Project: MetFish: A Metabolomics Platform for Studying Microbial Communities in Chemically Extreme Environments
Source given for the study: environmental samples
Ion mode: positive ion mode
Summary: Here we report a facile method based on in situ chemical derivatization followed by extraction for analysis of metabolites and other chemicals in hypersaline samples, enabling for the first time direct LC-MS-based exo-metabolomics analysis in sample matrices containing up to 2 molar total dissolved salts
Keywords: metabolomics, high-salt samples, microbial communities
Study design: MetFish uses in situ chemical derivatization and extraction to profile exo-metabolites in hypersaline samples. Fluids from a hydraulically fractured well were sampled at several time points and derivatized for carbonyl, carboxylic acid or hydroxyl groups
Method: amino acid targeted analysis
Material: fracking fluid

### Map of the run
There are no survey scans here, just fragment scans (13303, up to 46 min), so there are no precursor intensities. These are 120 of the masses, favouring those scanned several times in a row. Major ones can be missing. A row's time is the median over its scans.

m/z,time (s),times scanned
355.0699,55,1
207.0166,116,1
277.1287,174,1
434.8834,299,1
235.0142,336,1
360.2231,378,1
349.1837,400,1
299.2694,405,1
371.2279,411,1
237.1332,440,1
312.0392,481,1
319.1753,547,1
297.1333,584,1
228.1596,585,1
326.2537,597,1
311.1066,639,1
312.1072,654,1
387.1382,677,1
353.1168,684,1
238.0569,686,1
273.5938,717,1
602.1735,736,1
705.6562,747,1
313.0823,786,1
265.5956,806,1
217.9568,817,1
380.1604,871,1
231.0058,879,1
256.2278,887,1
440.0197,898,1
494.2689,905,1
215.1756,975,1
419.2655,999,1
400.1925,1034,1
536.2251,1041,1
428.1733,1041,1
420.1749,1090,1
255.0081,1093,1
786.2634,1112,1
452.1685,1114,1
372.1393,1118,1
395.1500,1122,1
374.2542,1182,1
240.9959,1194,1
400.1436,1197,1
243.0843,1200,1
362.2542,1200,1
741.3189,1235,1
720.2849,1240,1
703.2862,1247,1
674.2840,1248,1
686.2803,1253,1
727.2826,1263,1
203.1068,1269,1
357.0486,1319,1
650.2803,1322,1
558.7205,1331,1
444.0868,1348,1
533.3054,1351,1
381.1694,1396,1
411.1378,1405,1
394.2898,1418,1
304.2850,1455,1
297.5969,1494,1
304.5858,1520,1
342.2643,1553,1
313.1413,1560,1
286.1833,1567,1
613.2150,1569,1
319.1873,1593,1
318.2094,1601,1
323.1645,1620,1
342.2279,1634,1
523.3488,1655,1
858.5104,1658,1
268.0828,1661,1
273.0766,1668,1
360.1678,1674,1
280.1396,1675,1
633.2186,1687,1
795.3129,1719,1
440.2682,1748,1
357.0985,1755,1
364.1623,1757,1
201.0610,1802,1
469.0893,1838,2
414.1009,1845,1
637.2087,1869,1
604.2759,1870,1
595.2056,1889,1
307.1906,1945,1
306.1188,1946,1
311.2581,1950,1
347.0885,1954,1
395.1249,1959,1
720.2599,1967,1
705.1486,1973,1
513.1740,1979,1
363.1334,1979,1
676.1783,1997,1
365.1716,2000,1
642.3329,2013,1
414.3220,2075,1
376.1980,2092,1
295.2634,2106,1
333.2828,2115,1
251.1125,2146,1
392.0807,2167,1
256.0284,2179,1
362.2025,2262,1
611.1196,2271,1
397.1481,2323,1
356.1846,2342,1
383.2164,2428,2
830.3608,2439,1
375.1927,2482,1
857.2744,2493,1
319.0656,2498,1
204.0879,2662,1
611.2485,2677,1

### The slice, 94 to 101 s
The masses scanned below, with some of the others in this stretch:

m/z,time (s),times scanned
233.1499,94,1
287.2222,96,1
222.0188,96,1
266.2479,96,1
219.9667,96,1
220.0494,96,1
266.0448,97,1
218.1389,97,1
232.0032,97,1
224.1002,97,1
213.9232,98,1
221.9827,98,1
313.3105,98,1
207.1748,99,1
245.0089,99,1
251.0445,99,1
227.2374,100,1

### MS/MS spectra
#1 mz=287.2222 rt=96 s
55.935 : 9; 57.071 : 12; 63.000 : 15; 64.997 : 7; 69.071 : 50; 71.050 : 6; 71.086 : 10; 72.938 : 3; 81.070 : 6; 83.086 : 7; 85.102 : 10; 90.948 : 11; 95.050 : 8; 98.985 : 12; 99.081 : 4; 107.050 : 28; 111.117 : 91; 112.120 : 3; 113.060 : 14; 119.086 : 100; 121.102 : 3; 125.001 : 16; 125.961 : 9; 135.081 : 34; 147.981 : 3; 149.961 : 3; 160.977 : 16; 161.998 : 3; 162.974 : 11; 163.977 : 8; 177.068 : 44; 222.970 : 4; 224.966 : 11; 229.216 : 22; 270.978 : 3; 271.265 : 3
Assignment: C16H31O4+; most likely C16H30O4 as [M+H]+. No structure assigned. Confidence 0.78.
Assigned peaks:
  57.071 C4H9+
  69.071 C5H9+
  71.050 C4H7O+
  71.086 C5H11+
  81.070 C6H9+
  83.086 C6H11+
  85.102 C6H13+
  95.050 C6H7O+
  107.050 C7H7O+
  111.117 C8H15+
  113.060 C6H9O2+
  119.086 C9H11+
  135.081 C9H11O+

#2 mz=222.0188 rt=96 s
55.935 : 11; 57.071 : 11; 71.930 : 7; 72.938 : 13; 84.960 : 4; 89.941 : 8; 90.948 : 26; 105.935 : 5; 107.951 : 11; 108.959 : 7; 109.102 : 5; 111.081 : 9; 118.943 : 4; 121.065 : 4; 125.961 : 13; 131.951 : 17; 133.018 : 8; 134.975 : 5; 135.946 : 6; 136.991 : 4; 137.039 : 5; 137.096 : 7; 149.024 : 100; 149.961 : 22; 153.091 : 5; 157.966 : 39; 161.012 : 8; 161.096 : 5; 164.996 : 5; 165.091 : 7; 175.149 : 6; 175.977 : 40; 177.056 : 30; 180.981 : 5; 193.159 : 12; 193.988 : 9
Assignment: Reads as iron adduct ion (FeC6H14O5+). Confidence 0.92.

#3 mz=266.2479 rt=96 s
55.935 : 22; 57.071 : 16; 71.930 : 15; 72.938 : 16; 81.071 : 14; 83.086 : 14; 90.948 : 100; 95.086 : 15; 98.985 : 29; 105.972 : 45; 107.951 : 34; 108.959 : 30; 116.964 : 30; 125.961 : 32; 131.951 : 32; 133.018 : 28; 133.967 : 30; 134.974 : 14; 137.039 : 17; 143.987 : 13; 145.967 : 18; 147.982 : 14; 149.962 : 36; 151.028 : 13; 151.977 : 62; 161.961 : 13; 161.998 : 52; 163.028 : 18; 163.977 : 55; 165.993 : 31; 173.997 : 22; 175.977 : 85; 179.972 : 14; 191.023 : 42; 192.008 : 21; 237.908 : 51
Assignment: Small ions: 95.086 C7H11+, 83.086 C6H11+, 81.071 C6H9+, 57.071 C4H9+.

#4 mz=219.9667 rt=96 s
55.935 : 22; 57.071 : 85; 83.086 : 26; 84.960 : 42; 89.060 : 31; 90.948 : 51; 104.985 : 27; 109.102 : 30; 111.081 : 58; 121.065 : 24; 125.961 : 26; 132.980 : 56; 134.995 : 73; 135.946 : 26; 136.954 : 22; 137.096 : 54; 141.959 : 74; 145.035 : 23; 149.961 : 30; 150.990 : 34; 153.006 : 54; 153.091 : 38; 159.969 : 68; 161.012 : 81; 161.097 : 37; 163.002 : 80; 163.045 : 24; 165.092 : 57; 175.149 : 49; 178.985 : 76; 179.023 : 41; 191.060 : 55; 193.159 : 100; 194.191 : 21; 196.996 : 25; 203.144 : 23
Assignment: Unknown.

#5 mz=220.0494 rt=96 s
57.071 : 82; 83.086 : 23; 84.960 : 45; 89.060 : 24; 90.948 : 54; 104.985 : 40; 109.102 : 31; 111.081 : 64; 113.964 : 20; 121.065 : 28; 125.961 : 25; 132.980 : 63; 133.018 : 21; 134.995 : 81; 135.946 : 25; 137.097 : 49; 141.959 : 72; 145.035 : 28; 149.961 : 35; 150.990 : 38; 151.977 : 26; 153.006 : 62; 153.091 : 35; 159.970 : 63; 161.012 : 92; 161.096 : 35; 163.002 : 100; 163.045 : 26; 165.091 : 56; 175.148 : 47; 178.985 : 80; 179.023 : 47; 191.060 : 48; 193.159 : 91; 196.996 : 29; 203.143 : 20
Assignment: Reads as calcium adduct ion (CaC7H13N2O2Na+). Confidence 0.53.

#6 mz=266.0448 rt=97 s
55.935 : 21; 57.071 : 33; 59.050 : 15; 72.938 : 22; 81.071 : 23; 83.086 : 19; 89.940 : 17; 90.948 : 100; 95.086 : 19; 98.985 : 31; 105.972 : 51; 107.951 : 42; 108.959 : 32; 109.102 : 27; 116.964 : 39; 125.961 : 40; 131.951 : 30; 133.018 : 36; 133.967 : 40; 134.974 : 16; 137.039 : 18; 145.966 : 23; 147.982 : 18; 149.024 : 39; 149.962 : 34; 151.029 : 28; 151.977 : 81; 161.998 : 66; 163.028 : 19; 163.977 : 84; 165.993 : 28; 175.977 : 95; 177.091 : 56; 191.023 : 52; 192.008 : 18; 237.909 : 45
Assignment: Likely inorganic or metal-containing ion. Confidence 0.80.

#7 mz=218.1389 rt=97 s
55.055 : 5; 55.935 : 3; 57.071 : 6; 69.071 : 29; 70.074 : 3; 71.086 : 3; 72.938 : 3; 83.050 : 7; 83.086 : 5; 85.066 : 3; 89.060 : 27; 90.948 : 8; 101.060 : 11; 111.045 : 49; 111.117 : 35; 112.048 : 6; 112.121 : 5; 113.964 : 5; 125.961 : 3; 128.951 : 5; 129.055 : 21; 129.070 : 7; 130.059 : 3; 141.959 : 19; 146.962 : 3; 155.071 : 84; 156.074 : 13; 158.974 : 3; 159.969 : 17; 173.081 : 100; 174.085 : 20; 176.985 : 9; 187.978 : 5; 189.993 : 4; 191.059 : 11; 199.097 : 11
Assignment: C10H20NO4+; most likely C10H16O4 as [M+NH4]+. No structure assigned. Confidence 0.99.
Assigned peaks:
  55.055 C4H7+
  57.071 C4H9+
  69.071 C5H9+
  83.050 C5H7O+
  83.086 C6H11+
  89.060 C4H9O2+
  101.060 C5H9O2+
  111.045 C6H7O2+
  111.117 C8H15+
  129.055 C6H9O3+
  129.070 C10H9+
  155.071 C8H11O3+
  173.081 C8H13O4+

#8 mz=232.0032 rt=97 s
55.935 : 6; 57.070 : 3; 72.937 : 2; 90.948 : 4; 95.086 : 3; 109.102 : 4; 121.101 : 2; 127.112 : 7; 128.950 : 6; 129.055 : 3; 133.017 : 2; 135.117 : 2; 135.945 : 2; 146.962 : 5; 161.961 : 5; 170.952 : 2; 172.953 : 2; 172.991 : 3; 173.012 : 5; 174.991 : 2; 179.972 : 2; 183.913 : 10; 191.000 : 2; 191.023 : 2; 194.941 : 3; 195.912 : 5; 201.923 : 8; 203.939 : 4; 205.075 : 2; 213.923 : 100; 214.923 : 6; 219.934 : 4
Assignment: Likely inorganic or metal-containing ion. Confidence 0.80.

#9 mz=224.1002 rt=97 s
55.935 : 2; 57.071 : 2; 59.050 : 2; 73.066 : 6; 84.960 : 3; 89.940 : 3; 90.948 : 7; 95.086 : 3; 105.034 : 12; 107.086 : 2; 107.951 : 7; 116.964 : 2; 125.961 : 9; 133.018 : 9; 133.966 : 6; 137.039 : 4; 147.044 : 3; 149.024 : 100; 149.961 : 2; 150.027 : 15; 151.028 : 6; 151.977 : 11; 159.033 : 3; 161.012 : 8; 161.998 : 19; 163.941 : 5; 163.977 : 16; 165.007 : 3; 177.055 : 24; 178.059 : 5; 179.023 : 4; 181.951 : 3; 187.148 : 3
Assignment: [M+H]+ of C12H14O4, probably Diethyl phthalate, CCOC(=O)c1ccccc1C(=O)OCC. What was isolated is the M+1 isotope of that ion. Confidence 0.79.

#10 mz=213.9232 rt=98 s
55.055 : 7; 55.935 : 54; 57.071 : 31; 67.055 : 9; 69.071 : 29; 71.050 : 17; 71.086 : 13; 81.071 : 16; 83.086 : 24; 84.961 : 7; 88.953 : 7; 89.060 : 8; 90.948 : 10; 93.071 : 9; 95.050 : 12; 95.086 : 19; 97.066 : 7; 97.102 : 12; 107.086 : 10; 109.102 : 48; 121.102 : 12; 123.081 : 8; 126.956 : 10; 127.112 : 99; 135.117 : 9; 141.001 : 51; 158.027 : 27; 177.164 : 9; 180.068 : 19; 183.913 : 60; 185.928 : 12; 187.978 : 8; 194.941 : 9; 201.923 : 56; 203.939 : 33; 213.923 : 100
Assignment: Neutral losses: CO to 185.928, CH2O to 183.913.

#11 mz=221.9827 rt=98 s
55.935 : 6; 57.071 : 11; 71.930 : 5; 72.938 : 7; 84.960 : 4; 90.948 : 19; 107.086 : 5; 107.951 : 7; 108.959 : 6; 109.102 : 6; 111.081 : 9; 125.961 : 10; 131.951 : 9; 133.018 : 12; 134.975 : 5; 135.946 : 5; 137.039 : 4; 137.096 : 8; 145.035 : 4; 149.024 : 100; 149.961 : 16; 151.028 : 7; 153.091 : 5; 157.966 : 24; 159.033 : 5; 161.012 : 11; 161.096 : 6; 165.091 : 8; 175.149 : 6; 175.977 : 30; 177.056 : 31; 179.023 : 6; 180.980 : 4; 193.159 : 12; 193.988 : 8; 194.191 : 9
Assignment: Neutral losses: CH2O2 to 175.977, CH2O2 + H2O to 157.966.

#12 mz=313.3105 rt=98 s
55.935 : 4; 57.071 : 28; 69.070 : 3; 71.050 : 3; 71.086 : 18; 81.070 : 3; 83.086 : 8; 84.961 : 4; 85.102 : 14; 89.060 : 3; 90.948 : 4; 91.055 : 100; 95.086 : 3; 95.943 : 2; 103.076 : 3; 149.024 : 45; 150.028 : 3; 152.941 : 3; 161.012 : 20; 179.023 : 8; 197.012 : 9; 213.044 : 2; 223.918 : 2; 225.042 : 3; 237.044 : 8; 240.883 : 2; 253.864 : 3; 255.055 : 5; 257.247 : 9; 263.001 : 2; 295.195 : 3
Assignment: C20H41O2+; most likely C20H40O2 as [M+H]+. No structure assigned.

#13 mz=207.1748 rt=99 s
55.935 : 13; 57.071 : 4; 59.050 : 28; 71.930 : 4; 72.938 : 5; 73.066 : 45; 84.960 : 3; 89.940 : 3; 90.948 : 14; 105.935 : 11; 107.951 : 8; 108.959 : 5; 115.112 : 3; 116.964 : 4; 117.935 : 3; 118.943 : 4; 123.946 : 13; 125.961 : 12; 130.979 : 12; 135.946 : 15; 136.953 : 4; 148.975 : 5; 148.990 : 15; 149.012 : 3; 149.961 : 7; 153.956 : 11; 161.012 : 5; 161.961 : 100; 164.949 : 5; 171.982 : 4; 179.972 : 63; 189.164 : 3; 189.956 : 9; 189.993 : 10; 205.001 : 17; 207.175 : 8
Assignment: C14H23O+; most likely C14H22O as [M+H]+. No structure assigned. Much of the strong signal is not assigned to this ion.

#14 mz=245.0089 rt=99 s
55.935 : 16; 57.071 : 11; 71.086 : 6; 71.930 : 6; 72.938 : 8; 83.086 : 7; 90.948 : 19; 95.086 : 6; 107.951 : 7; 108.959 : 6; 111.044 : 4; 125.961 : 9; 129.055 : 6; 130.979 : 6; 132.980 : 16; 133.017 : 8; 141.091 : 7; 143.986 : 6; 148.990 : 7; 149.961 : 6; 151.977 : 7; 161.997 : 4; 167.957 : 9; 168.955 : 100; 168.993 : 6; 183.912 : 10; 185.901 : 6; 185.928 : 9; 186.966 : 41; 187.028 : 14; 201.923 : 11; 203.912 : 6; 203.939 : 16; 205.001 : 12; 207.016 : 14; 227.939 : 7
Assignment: Likely inorganic or metal-containing ion. Confidence 0.80.

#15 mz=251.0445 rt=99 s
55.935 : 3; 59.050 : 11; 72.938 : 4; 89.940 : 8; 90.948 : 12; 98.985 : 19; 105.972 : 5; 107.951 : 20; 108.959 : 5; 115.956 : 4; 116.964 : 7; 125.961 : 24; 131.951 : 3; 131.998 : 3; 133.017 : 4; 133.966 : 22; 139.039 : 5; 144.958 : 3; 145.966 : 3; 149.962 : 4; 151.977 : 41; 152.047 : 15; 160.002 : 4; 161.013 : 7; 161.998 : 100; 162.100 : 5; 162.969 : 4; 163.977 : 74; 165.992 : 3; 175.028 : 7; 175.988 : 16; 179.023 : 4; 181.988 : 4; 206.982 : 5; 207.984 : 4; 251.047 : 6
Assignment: Likely inorganic or metal-containing ion. Confidence 0.80.

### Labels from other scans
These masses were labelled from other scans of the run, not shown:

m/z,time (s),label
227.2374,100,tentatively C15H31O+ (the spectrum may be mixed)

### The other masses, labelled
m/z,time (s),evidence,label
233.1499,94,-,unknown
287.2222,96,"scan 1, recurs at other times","probably C16H30O4 [M+H]+ (perhaps background, or a peak's tail)"
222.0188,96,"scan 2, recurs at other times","probably an iron adduct ion (perhaps background, or a peak's tail)"
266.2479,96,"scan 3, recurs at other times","unknown (perhaps background, or a peak's tail)"
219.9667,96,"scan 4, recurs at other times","unknown (perhaps background, or a peak's tail)"
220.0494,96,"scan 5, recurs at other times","probably a calcium adduct ion (perhaps background, or a peak's tail)"
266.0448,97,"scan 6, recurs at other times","probably an inorganic or metal-containing ion (perhaps background, or a peak's tail)"
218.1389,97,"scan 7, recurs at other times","probably C10H16O4 [M+NH4]+ (perhaps background, or a peak's tail)"
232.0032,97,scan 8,probably an inorganic or metal-containing ion
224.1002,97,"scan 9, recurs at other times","perhaps an isotope peak of C12H15O4+ (perhaps background, or a peak's tail)"
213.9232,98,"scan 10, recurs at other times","unknown (perhaps background, or a peak's tail)"
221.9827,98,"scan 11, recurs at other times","unknown (perhaps background, or a peak's tail)"
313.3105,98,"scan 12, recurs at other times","probably C20H40O2 [M+H]+ (perhaps background, or a peak's tail)"
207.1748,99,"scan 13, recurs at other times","probably C14H22O [M+H]+ (the spectrum may be mixed) (perhaps background, or a peak's tail)"
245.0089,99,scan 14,probably an inorganic or metal-containing ion
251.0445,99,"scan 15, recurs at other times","probably an inorganic or metal-containing ion (perhaps background, or a peak's tail)"